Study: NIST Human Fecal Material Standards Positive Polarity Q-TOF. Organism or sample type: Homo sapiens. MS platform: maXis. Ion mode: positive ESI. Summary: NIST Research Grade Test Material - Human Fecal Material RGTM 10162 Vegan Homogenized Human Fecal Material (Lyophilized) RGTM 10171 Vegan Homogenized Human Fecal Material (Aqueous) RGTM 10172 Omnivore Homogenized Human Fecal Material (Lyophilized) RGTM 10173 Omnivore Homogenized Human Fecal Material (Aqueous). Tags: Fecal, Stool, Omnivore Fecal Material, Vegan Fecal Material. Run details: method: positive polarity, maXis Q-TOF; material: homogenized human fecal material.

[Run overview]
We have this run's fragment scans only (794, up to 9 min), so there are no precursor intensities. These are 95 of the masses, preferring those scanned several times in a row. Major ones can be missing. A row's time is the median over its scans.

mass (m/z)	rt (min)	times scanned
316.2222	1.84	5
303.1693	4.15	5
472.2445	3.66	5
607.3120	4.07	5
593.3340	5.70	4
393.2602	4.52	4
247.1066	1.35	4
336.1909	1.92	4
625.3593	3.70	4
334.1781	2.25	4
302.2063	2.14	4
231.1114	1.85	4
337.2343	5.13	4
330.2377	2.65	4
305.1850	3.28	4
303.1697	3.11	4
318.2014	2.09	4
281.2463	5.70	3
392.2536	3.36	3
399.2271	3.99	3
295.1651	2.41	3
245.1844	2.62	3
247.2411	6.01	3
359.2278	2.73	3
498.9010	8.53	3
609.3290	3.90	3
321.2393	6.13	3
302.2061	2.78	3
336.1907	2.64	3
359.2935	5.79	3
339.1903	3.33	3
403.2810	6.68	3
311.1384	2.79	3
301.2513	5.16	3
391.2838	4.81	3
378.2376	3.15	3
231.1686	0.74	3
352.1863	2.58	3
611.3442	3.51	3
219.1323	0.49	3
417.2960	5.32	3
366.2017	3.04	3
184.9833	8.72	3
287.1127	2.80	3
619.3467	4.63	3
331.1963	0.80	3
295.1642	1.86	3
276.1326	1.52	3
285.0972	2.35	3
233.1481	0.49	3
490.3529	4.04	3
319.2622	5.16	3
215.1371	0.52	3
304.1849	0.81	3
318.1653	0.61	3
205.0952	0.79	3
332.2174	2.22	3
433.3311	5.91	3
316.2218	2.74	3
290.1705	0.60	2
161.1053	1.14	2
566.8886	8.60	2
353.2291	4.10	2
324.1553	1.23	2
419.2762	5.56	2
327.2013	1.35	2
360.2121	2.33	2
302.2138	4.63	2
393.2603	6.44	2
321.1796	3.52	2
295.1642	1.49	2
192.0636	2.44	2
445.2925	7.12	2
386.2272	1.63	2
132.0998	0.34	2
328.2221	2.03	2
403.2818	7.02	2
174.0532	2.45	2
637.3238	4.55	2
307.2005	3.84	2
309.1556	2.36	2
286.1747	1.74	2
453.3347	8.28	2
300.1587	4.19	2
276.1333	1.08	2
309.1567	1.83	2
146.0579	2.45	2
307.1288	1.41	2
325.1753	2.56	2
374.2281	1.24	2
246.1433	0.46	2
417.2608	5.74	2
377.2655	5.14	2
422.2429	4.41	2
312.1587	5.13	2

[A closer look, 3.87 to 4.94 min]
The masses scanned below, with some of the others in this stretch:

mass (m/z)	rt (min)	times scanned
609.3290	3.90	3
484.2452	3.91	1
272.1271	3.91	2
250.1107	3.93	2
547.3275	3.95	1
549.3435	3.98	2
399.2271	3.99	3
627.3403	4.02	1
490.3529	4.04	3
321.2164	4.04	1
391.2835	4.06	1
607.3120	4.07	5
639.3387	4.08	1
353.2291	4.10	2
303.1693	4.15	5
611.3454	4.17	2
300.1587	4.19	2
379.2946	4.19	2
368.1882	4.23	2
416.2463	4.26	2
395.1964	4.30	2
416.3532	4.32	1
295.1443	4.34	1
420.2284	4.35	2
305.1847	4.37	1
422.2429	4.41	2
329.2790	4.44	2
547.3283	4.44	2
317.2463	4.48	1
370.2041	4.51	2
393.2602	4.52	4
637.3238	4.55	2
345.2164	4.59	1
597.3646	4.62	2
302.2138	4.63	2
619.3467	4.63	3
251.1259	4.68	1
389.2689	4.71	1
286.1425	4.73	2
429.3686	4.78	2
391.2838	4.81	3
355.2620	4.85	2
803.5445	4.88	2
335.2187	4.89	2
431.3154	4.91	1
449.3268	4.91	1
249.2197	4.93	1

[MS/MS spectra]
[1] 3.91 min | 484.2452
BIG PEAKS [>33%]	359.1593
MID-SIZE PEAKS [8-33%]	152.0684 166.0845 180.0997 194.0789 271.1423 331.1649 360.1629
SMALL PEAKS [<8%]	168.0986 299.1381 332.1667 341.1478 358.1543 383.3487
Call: Ion formula probably C26H34N3O6+.
Peak formulas, by exact mass: 152.0684 C8H10NO2+; 166.0845 C9H12NO2+; 168.0986 C9H14NO2+; 180.0997 C10H14NO2+; 194.0789 C10H12NO3+; 299.1381 C17H19N2O3+

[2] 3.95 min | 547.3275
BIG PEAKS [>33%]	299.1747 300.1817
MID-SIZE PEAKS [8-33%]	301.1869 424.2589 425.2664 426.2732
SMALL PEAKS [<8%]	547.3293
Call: C32H43N4O4+; most likely C32H42N4O4 as [M+H]+. No structure assigned.

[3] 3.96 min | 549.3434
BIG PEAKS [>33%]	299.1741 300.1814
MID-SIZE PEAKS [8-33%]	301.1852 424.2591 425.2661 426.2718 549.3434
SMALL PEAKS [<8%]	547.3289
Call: C32H45N4O4+; most likely C32H44N4O4 as [M+H]+. No structure assigned. This scan alone may not settle the call.
Peak formulas, by exact mass: 425.2661 C27H37O4+; 549.3434 C32H45N4O4+ (precursor)

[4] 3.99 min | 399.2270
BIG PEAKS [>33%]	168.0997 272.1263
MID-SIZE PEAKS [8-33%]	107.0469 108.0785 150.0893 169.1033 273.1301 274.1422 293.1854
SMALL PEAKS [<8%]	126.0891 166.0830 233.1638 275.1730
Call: C23H31N2O4+; most likely C23H30N2O4 as [M+H]+. No structure assigned. This scan alone may not settle the call.
Peak formulas, by exact mass: 107.0469 C7H7O+; 108.0785 C7H10N+; 126.0891 C7H12NO+; 150.0893 C9H12NO+; 166.0830 C9H12NO2+; 168.0997 C9H14NO2+; 233.1638 C14H21N2O+; 272.1263 C16H18NO3+; 274.1422 C16H20NO3+

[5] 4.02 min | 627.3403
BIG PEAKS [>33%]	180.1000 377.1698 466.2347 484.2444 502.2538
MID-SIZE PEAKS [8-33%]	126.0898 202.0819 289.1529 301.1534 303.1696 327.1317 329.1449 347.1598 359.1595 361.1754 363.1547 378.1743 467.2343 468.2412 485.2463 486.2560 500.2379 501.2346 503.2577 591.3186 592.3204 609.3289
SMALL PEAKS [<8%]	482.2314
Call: Ion formula probably C33H47N4O8+. This scan alone may not settle the call.
Peak formulas, by exact mass: 126.0898 C7H12NO+; 180.1000 C10H14NO2+

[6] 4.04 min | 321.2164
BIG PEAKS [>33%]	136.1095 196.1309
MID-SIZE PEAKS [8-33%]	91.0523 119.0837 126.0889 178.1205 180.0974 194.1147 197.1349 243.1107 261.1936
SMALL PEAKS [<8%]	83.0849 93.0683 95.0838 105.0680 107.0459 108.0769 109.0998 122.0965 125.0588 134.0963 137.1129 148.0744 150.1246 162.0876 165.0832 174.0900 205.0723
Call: Ion formula probably C18H29N2O3+.
Peak formulas, by exact mass: 83.0849 C6H11+; 91.0523 C7H7+; 93.0683 C7H9+; 95.0838 C7H11+; 105.0680 C8H9+; 109.0998 C8H13+; 119.0837 C9H11+; 122.0965 C8H12N+; 125.0588 C7H9O2+; 126.0889 C7H12NO+; 134.0963 C9H12N+; 136.1095 C9H14N+; 148.0744 C9H10NO+; 150.1246 C10H16N+; 162.0876 C10H12NO+; 174.0900 C11H12NO+; 178.1205 C11H16NO+; 194.1147 C11H16NO2+; 196.1309 C11H18NO2+; 261.1936 C16H25N2O+

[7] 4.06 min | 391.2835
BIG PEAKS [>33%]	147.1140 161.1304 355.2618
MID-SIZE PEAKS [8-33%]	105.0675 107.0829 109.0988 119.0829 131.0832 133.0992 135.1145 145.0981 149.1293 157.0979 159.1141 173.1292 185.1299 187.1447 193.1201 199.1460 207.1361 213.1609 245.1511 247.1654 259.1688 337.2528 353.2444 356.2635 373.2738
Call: C24H39O4+; most likely C24H38O4 as [M+H]+. No structure assigned. This scan alone may not settle the call.
Peak formulas, by exact mass: 105.0675 C8H9+; 107.0829 C8H11+; 109.0988 C8H13+; 119.0829 C9H11+; 131.0832 C10H11+; 133.0992 C10H13+; 135.1145 C10H15+; 145.0981 C11H13+; 147.1140 C11H15+; 149.1293 C11H17+; 157.0979 C12H13+; 159.1141 C12H15+; 161.1304 C12H17+; 173.1292 C13H17+; 185.1299 C14H17+; 187.1447 C14H19+; 193.1201 C12H17O2+; 199.1460 C15H19+; 207.1361 C13H19O2+; 213.1609 C16H21+; 245.1511 C16H21O2+; 247.1654 C16H23O2+; 259.1688 C17H23O2+; 355.2618 C24H35O2+; 373.2738 C24H37O3+
Ranked candidates: 14% CC(CCC(=O)O)C1CCC2C3CC(=O)C4CC(O)CCC4(C)C3CCC12C as [M+H]+; 6% 3beta,7beta-Dihydroxychol-5-en-24-oic Acid, CC(CCC(=O)O)C1CCC2C3C(O)C=C4CC(O)CCC4(C)C3CCC12C as [M+H]+; 4% Muricholic acid, CC(CCC(=O)O)C1CCC2C3C(O)C(O)C4CC(O)CCC4(C)C3CCC12C as [M+H-H2O]+; 3% 12alpha-hydroxy-3-oxo-5beta-cholan-24-oate, CC(CCC(=O)O)C1CCC2C3CCC4CC(=O)CCC4(C)C3CC(O)C12C as [M+H]+; 73% other

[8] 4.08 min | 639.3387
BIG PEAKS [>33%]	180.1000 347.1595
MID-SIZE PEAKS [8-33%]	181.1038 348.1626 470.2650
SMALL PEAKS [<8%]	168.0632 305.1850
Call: C34H47N4O8+; most likely C34H46N4O8 as [M+H]+. No structure assigned. This scan alone may not settle the call.
Peak formulas, by exact mass: 168.0632 C8H10NO3+; 180.1000 C10H14NO2+

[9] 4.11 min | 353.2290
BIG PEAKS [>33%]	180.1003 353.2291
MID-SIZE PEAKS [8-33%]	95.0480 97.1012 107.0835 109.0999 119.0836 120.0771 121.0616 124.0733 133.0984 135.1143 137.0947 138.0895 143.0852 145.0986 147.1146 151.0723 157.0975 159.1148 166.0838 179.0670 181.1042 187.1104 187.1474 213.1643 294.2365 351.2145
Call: Ion formula probably C20H33O5+. This scan alone may not settle the call.

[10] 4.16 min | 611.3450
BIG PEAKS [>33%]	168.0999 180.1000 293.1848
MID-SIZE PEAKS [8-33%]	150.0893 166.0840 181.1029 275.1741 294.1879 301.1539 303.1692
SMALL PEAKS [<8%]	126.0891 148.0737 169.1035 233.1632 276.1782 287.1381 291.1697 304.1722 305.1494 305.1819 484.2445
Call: C33H47N4O7+; most likely C33H46N4O7 as [M+H]+. No structure assigned.
Peak formulas, by exact mass: 126.0891 C7H12NO+; 148.0737 C9H10NO+; 150.0893 C9H12NO+; 166.0840 C9H12NO2+; 168.0999 C9H14NO2+; 180.1000 C10H14NO2+; 233.1632 C14H21N2O+

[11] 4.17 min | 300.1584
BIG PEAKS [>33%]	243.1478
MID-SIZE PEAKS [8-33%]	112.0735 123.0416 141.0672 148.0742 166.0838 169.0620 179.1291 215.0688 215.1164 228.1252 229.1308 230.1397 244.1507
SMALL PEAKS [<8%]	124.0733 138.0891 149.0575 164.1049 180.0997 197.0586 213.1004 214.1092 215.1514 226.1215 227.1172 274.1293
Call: Ion formula probably C18H22NO3+. Some main peaks are unassigned, so the spectrum may be mixed.

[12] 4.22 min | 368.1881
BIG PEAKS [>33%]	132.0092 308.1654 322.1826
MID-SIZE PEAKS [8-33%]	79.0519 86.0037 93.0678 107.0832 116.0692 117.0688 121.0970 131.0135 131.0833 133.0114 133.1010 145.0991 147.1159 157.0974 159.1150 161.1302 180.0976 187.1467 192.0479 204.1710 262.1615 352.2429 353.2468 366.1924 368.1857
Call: C19H30NO4S+; most likely C19H29NO4S as [M+H]+. No structure assigned.
Peak formulas, by exact mass: 79.0519 C6H7+; 86.0037 C3H4NS+; 93.0678 C7H9+; 107.0832 C8H11+; 116.0692 C5H10NO2+; 117.0688 C9H9+; 131.0135 C5H7O2S+; 131.0833 C10H11+; 132.0092 C4H6NO2S+; 133.1010 C10H13+; 145.0991 C11H13+; 147.1159 C11H15+; 159.1150 C12H15+; 161.1302 C12H17+; 187.1467 C14H19+; 204.1710 C14H22N+; 262.1615 C16H24NS+; 308.1654 C17H26NO2S+; 322.1826 C18H28NO2S+; 368.1857 C19H30NO4S+ (precursor)

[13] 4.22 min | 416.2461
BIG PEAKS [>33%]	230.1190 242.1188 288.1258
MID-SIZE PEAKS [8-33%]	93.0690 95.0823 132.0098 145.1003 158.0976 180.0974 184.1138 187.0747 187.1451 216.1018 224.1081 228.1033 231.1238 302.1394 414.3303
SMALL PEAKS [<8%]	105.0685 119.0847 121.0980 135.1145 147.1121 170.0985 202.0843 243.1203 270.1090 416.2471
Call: Tentative formulas, best first: C21H38NO5S+, score 0.46.

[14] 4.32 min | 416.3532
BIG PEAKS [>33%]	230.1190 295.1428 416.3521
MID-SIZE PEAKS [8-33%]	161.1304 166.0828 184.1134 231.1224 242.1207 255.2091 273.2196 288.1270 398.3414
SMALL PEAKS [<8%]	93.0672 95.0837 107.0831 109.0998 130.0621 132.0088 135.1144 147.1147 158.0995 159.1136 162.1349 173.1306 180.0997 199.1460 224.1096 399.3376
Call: Composition C27H46NO2+; not identified further.

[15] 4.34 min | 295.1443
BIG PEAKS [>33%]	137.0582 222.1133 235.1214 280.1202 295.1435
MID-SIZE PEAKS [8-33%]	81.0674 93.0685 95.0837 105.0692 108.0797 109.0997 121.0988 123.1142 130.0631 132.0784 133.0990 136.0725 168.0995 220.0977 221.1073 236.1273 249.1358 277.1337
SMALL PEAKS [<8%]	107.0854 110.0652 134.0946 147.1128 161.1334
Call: Losses from the precursor: H2O to 277.1337, CH2O2 to 249.1358, C2H4O2 to 235.1214. Tentative formulas, best first: C18H19N2O2+, score 0.78. Top candidate: [M+H]+ of C18H18N2O2. Assuming C18H19N2O2+: peaks explained: 249.1358 C17H17N2+, 235.1214 C16H15N2+, 221.1073 C15H13N2+, 168.0995 C9H14NO2+, 137.0582 C8H9O2+, 136.0725 C8H10NO+, 134.0946 C9H12N+, 133.0990 C10H13+, 132.0784 C9H10N+, 130.0631 C9H8N+, 121.0988 C9H13+, 109.0997 C8H13+, 108.0797 C7H10N+, 107.0854 C8H11+, 105.0692 C8H9+, 95.0837 C7H11+, 93.0685 C7H9+, 81.0674 C6H9+.

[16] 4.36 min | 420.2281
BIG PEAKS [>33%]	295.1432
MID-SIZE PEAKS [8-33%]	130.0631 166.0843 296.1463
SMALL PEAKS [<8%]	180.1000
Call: Ion formula probably C25H30N3O3+.
Peak formulas, by exact mass: 130.0631 C9H8N+; 166.0843 C9H12NO2+; 180.1000 C10H14NO2+

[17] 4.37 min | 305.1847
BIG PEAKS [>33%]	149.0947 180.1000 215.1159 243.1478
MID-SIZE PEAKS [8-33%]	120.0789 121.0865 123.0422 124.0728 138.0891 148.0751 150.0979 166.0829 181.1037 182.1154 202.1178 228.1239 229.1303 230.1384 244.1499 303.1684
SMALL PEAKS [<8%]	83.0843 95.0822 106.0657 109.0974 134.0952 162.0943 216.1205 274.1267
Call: C17H25N2O3+; most likely C17H24N2O3 as [M+H]+. No structure assigned. This scan alone may not settle the call.
Peak formulas, by exact mass: 83.0843 C6H11+; 106.0657 C7H8N+; 123.0422 C7H7O2+; 124.0728 C7H10NO+; 134.0952 C9H12N+; 138.0891 C8H12NO+; 148.0751 C9H10NO+; 149.0947 C10H13O+; 166.0829 C9H12NO2+; 180.1000 C10H14NO2+; 182.1154 C10H16NO2+; 215.1159 C13H15N2O+; 229.1303 C14H17N2O+; 243.1478 C15H19N2O+

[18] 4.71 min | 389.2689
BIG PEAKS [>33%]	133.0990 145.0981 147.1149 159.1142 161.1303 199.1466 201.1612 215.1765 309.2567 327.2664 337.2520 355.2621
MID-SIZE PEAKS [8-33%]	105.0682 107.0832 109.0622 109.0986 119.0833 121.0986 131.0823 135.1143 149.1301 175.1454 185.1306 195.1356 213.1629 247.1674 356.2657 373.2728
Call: Composition C24H37O4+; not identified further. Class: Steroids and steroid derivatives.
Peak formulas, by exact mass: 105.0682 C8H9+; 107.0832 C8H11+; 109.0622 C7H9O+; 109.0986 C8H13+; 119.0833 C9H11+; 121.0986 C9H13+; 131.0823 C10H11+; 133.0990 C10H13+; 135.1143 C10H15+; 145.0981 C11H13+; 147.1149 C11H15+; 149.1301 C11H17+; 159.1142 C12H15+; 161.1303 C12H17+; 175.1454 C13H19+; 185.1306 C14H17+; 195.1356 C12H19O2+; 199.1466 C15H19+; 201.1612 C15H21+; 213.1629 C16H21+; 215.1765 C16H23+; 247.1674 C16H23O2+; 309.2567 C23H33+; 327.2664 C23H35O+
Ranked candidates: 6% 3,12-Diketocholanic acid, CC(CCC(=O)O)C1CCC2C3CCC4CC(=O)CCC4(C)C3CC(=O)C12C as [M+H]+; 5% 3-alpha-7-beta-12-keto, CC(CCC(=O)O)C1CCC2C3C(O)CC4CC(O)CCC4(C)C3CC(=O)C12C as [M+H-H2O]+; 89% other

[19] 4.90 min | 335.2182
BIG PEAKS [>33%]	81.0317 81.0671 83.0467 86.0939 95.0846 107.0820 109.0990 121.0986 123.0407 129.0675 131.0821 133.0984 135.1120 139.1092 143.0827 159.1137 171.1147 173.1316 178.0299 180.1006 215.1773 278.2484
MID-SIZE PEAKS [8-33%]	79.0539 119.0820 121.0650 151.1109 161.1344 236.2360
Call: Ion formula probably C18H32NaO4+. Another ion of the same compound would help confirm this.
Peak formulas, by exact mass: 79.0539 C6H7+; 95.0846 C7H11+; 121.0650 C8H9O+; 123.0407 C5H8NaO2+; 151.1109 C10H15O+; 171.1147 C13H15+; 173.1316 C13H17+; 215.1773 C16H23+

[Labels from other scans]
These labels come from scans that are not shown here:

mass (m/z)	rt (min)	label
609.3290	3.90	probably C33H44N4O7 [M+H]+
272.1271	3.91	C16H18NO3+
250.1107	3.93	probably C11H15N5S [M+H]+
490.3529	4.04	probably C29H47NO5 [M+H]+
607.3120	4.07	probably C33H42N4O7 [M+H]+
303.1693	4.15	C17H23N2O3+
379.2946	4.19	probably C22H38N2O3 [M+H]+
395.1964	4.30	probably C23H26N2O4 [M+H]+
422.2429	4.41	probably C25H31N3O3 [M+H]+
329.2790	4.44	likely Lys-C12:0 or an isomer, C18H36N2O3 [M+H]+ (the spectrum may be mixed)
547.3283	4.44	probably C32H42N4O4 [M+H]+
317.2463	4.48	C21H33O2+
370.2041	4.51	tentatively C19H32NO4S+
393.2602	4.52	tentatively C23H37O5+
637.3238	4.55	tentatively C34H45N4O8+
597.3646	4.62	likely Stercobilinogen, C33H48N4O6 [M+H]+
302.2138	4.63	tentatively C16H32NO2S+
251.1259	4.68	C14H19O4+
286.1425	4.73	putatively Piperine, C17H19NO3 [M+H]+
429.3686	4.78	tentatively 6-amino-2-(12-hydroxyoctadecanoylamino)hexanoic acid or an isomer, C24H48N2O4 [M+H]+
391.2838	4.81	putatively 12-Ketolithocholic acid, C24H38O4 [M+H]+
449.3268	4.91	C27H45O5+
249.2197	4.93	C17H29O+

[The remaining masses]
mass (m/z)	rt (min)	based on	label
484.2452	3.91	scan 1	tentatively C26H34N3O6+
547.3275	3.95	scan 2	probably C32H42N4O4 [M+H]+
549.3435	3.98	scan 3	probably C32H44N4O4 [M+H]+
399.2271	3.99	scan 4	probably C23H30N2O4 [M+H]+
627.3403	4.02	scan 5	tentatively C33H47N4O8+
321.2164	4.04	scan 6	tentatively C18H29N2O3+
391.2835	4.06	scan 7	probably C24H38O4 [M+H]+
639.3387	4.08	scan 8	probably C34H46N4O8 [M+H]+
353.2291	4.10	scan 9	tentatively C20H33O5+
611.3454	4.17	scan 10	probably C33H46N4O7 [M+H]+
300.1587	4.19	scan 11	tentatively C18H22NO3+ (the spectrum may be mixed)
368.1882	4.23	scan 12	probably C19H29NO4S [M+H]+
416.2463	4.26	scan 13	unassigned
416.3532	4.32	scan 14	probably C27H46NO2+
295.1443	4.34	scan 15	unassigned
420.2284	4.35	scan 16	tentatively C25H30N3O3+
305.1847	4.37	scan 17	probably C17H24N2O3 [M+H]+
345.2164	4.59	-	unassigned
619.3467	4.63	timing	probably [M+Na]+ of the molecule that gives 597.3646 (likely Stercobilinogen)
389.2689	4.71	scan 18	C24H37O4+
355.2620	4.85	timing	probably [M+H-2H2O]+ of the molecule that gives 391.2838 (putatively 12-Ketolithocholic acid)
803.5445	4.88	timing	probably [2M+Na]+ of the molecule that gives 391.2838 (putatively 12-Ketolithocholic acid)
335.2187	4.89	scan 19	tentatively C18H32NaO4+
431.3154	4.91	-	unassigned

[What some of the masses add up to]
- At 4.62 min, 2 masses probably come from one molecule, likely Stercobilinogen (C33H48N4O6): 597.3646 [M+H]+ and 619.3467 [M+Na]+.
- At 4.81 min, 3 masses probably come from one molecule, putatively 12-Ketolithocholic acid (C24H38O4): 391.2838 [M+H]+, 355.2620 [M+H-2H2O]+ and 803.5445 [2M+Na]+.